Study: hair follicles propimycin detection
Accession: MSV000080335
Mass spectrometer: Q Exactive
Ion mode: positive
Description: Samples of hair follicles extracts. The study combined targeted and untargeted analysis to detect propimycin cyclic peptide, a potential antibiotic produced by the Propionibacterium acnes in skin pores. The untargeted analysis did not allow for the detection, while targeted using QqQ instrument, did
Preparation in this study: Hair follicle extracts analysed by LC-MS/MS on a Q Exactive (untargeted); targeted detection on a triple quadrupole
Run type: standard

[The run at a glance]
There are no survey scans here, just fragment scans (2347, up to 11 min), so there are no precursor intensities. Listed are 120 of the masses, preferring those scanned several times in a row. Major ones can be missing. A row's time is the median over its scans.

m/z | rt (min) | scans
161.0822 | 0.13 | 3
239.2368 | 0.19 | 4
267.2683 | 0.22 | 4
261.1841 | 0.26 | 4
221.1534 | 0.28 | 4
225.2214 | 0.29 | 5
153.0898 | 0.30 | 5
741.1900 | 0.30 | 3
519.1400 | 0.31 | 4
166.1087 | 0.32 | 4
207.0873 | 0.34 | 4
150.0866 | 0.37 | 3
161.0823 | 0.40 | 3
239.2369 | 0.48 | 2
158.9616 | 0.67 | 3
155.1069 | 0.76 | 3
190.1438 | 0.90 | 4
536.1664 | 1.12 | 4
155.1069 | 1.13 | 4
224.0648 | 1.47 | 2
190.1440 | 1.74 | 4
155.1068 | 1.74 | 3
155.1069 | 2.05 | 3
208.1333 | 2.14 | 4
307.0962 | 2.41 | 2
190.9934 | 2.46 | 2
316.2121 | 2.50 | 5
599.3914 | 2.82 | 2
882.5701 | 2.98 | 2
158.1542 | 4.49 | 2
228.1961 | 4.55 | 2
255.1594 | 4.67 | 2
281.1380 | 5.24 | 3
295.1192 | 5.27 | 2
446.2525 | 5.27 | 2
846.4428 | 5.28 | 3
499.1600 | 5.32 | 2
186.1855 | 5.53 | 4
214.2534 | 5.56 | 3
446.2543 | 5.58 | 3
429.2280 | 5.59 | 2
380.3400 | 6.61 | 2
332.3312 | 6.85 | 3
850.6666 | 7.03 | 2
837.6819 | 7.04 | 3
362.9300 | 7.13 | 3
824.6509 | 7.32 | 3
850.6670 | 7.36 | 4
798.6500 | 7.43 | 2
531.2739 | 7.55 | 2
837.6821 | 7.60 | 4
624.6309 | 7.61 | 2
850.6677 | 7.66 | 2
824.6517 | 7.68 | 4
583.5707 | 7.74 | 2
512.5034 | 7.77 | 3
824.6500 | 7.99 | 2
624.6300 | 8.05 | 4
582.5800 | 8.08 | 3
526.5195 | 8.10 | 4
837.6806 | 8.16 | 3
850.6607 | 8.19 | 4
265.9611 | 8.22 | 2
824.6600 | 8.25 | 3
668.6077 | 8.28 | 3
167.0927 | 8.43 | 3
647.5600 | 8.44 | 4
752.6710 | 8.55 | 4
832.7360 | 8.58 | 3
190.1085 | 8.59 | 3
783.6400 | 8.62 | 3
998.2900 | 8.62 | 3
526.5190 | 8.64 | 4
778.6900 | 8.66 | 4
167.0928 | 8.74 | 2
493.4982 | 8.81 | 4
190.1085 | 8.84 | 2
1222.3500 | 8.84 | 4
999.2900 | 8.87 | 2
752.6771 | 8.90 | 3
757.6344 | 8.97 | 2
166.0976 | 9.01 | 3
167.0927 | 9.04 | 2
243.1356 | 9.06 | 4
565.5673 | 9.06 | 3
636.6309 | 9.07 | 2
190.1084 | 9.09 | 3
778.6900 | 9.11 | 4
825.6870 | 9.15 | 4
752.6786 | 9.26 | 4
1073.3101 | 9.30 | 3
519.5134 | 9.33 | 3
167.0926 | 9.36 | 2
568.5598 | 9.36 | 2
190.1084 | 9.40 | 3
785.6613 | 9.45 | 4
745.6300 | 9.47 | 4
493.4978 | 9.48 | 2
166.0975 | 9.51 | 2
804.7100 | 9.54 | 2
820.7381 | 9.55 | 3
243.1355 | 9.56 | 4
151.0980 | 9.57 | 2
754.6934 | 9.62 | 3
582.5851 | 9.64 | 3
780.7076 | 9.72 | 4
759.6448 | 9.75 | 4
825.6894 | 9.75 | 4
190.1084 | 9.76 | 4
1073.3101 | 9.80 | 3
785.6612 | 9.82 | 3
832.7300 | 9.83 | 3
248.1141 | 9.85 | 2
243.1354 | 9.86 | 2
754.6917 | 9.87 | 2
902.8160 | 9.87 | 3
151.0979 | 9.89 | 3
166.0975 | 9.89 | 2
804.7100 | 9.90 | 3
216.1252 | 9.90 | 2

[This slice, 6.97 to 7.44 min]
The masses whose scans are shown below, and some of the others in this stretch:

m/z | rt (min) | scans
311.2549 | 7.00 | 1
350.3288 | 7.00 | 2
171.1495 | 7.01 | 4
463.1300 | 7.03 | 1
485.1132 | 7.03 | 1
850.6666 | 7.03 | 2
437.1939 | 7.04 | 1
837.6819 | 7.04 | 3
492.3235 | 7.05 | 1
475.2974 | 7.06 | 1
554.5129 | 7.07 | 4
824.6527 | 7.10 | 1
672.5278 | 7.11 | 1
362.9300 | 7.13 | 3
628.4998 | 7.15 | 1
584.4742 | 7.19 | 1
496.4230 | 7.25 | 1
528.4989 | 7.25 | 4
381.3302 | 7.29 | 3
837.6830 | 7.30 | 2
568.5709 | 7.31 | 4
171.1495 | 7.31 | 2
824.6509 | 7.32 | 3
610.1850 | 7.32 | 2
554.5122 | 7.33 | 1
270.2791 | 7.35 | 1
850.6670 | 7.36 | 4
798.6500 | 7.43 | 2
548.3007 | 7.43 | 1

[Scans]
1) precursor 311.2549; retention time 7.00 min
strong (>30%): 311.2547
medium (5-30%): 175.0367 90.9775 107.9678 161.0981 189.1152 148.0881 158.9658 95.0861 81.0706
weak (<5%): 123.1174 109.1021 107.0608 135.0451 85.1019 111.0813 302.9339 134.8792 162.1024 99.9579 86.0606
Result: The ion is C17H36NaO3+. Another ion of the same compound would help confirm this.

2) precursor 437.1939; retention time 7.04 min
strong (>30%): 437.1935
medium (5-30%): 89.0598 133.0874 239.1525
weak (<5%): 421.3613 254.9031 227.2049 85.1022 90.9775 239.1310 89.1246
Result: The ion is C24H30NaO6+. Another ion of the same compound would help confirm this.

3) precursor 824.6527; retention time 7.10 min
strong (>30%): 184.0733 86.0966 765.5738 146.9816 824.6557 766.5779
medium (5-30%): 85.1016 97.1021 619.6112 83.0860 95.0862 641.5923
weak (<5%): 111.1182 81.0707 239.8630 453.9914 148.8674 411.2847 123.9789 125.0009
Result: A weak lead: PC O-40:4, C48H90NO7P, [M+H]+. Another ion of the same compound would help confirm this.

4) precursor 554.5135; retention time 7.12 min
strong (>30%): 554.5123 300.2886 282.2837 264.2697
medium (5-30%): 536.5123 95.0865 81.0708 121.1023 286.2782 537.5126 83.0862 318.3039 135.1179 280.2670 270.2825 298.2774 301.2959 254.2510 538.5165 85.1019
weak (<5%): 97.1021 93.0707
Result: A weak lead: Cer 34:1;O3, C34H67NO4, [M+H]+.

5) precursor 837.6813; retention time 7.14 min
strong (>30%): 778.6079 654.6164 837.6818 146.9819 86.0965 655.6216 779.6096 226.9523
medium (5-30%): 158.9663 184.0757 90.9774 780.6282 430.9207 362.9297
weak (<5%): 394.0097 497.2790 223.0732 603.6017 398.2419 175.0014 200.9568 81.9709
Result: Neutral losses: C3H9N to 778.6079. Low-mass fragments fit 86.0965 C5H12N+. No formula scored well. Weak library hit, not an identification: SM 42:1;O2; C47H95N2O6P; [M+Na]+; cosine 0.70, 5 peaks.

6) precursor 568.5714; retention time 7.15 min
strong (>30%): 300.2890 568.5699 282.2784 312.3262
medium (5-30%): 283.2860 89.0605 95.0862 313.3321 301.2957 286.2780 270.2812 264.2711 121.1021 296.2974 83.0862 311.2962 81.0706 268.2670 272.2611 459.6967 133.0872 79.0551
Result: A weak lead: Cer 36:0;O2, C36H73NO3, [M+H]+. A better scan would help confirm this.

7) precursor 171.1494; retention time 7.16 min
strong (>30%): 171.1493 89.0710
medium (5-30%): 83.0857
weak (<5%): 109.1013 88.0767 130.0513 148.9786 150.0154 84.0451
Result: Ion C9H19N2O+, likely [M+H]+ of C9H18N2O; structure open.
Candidates for C9H18N2O [M+H]+, with the chance of each:
3-Cyclohexyl-1,1-dimethylurea, CN(C)C(=O)NC1CCCCC1 0.12
1-Cyclohexyl-3-ethylurea, CCNC(=O)NC1CCCCC1 0.05
something else 0.83

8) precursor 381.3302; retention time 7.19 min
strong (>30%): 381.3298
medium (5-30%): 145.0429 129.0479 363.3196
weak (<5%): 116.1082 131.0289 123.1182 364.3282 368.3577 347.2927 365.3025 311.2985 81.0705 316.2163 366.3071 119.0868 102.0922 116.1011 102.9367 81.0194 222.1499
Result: Neutral losses: H2O to 363.3196. Low-mass fragments fit 123.1182 C9H15+, 119.0868 C9H11+, 116.1082 C6H14NO+, 81.0705 C6H9+. No formula scored well. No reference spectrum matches.

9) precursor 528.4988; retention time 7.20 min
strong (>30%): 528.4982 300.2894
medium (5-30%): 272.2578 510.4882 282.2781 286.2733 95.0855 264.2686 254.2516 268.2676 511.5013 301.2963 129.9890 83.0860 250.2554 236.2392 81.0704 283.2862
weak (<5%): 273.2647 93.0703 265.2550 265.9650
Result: Neutral losses: H2O to 510.4882. Ion C32H66NO4+, likely [M+H]+ of C32H65NO4; structure open. Class: Sphingolipids.

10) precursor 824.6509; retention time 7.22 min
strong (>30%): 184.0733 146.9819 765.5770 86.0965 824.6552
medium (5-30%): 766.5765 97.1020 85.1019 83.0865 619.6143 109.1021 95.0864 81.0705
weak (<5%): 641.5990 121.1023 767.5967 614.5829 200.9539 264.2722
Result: Neutral losses: C3H9N to 765.5770. A weak lead: PC O-40:4, C48H90NO7P, [M+H]+. Another ion of the same compound would help confirm this.

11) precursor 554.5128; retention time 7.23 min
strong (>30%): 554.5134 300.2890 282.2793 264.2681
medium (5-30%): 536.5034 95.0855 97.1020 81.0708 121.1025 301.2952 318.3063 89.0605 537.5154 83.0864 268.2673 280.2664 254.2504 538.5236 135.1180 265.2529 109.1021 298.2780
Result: Neutral losses: H2O to 536.5034. Ion C34H68NO4+, likely [M+H-H2O]+ of C34H69NO5; structure open.

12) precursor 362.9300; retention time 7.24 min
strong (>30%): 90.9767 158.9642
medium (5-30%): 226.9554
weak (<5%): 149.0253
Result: Reads as salt cluster ion.

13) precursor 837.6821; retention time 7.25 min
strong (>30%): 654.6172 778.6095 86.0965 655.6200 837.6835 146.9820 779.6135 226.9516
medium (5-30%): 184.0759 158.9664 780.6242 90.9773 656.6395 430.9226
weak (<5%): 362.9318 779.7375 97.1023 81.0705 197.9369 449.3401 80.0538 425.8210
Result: Neutral losses: C3H9N to 778.6095. Low-mass fragments fit 86.0965 C5H12N+. No formula scored well. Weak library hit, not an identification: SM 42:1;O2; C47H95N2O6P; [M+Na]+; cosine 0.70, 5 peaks.

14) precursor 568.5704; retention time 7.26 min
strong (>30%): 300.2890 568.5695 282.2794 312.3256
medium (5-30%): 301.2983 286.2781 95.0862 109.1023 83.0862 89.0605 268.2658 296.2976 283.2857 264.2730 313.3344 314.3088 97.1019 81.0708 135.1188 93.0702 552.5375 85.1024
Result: Likely the lipid Cer 36:0;O2 (C36H73NO3, [M+H]+).

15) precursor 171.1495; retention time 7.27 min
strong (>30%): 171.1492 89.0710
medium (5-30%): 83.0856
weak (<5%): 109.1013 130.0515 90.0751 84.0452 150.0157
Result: Ion C9H19N2O+, likely [M+H]+ of C9H18N2O; structure open.
Candidates for C9H18N2O [M+H]+, with the chance of each:
3-Cyclohexyl-1,1-dimethylurea, CN(C)C(=O)NC1CCCCC1 0.12
1-Cyclohexyl-3-ethylurea, CCNC(=O)NC1CCCCC1 0.05
something else 0.83

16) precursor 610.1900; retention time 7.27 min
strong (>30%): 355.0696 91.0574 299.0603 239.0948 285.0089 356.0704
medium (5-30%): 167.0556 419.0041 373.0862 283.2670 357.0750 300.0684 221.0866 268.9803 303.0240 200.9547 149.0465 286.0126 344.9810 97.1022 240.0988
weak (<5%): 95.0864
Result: Reads as siloxane background ion.

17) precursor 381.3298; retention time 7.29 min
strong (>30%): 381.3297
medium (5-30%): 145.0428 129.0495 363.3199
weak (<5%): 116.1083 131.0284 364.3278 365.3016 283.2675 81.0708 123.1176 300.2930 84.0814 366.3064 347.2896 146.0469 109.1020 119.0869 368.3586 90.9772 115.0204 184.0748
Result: Neutral losses: H2O to 363.3199. Low-mass fragments fit 123.1176 C9H15+, 116.1083 C6H14NO+, 81.0708 C6H9+. No formula scored well. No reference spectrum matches.

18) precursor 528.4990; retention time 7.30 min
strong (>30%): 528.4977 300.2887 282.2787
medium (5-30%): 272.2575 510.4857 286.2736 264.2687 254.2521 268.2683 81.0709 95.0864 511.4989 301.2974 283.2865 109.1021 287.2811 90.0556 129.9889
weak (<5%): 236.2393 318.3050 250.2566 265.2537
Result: Neutral losses: H2O to 510.4857. Ion C32H66NO4+, likely [M+H]+ of C32H65NO4; structure open.

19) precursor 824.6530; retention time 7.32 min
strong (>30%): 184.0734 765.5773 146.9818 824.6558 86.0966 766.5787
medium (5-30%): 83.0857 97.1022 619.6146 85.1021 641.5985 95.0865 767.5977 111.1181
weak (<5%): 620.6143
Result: Neutral losses: C3H9N to 765.5773. A weak lead: PC O-40:4, C48H90NO7P, [M+H]+. Another ion of the same compound would help confirm this.

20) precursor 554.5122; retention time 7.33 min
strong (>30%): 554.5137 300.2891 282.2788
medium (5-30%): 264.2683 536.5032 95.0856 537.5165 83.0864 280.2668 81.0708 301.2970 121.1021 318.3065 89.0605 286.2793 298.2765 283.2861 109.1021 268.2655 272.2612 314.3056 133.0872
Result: Neutral losses: H2O to 536.5032. A weak lead: Cer 34:1;O3, C34H67NO4, [M+H]+.

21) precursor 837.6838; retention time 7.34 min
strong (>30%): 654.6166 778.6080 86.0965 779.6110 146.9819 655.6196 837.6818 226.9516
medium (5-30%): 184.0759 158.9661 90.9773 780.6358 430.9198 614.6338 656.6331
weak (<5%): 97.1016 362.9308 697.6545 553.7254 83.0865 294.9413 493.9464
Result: Neutral losses: C3H9N to 778.6080. Low-mass fragments fit 86.0965 C5H12N+. No formula scored well. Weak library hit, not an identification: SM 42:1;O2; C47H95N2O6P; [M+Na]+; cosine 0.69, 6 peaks.

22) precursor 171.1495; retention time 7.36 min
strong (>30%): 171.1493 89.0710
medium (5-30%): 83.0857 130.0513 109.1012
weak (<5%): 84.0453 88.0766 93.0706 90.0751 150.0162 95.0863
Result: Ion C9H19N2O+, likely [M+H]+ of C9H18N2O; structure open.
Candidates for C9H18N2O [M+H]+, with the chance of each:
3-Cyclohexyl-1,1-dimethylurea, CN(C)C(=O)NC1CCCCC1 0.12
1-Cyclohexyl-3-ethylurea, CCNC(=O)NC1CCCCC1 0.05
something else 0.83

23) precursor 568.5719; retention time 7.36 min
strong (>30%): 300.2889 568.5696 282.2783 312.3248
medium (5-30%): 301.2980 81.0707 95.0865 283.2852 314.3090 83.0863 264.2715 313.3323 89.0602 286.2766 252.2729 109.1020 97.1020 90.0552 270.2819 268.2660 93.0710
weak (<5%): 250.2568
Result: Likely the lipid Cer 36:0;O2 (C36H73NO3, [M+H]+).

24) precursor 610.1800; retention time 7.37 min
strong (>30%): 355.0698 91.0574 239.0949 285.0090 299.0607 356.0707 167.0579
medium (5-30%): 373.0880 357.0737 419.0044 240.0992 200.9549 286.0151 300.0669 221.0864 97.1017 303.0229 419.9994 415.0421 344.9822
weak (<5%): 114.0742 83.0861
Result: Reads as siloxane background ion.

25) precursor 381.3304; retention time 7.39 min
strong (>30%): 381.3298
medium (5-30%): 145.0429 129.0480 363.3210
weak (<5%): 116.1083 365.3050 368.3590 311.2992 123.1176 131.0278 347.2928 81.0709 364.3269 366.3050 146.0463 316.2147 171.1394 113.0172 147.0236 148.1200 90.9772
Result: Neutral losses: H2O to 363.3210. Low-mass fragments fit 171.1394 C10H19O2+, 123.1176 C9H15+, 116.1083 C6H14NO+, 81.0709 C6H9+. No formula scored well. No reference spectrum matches.

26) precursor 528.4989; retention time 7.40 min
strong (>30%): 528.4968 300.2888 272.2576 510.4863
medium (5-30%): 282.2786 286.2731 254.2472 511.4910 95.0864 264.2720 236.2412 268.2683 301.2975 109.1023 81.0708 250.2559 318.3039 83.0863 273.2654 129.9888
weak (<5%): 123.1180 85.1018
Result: Neutral losses: H2O to 510.4863. Ion C32H66NO4+, likely [M+H]+ of C32H65NO4; structure open.

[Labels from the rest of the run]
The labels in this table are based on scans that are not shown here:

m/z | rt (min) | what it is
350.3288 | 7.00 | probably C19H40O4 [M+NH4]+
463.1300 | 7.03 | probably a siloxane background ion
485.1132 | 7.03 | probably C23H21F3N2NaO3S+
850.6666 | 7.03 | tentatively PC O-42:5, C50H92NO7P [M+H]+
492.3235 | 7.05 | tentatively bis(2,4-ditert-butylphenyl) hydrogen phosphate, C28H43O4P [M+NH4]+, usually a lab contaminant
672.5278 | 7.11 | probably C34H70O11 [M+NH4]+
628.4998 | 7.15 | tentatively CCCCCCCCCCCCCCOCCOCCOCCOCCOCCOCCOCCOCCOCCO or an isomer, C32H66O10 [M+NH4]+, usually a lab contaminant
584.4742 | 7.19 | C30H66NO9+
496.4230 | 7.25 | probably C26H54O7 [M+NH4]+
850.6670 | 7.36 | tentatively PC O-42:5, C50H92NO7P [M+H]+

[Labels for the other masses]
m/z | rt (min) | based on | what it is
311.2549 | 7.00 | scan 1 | probably C17H36NaO3+
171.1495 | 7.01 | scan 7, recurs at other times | probably C9H18N2O [M+H]+ (perhaps background, or a peak's tail)
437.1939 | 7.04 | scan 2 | probably C24H30NaO6+
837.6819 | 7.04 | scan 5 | unlabelled
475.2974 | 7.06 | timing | probably [M+H]+ of the molecule that gives 492.3235 (C28H43O4P), usually a lab contaminant
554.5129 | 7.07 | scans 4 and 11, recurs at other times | tentatively Cer 34:1;O3, C34H67NO4 [M+H]+ (perhaps background, or a peak's tail)
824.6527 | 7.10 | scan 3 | tentatively PC O-40:4, C48H90NO7P [M+H]+
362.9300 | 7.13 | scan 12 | probably a salt cluster ion
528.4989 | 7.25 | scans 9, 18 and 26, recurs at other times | probably C32H65NO4 [M+H]+ (perhaps background, or a peak's tail)
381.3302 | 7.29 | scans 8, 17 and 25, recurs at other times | unlabelled (perhaps background, or a peak's tail)
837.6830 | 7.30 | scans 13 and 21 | unlabelled
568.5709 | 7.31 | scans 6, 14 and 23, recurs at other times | likely Cer 36:0;O2, C36H73NO3 [M+H]+ (perhaps background, or a peak's tail)
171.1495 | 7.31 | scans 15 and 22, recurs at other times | probably C9H18N2O [M+H]+ (perhaps background, or a peak's tail)
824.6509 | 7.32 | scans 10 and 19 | tentatively PC O-40:4, C48H90NO7P [M+H]+
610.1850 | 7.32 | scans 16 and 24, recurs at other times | probably a siloxane background ion (perhaps background, or a peak's tail)
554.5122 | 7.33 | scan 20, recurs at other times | tentatively Cer 34:1;O3, C34H67NO4 [M+H]+ (perhaps background, or a peak's tail)
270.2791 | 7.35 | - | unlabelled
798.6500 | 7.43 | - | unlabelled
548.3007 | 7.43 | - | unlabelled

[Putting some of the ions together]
- At 7.05 min, 2 masses probably come from one molecule, tentatively bis(2,4-ditert-butylphenyl) hydrogen phosphate (C28H43O4P), usually a lab contaminant: 492.3235 [M+NH4]+ and 475.2974 [M+H]+.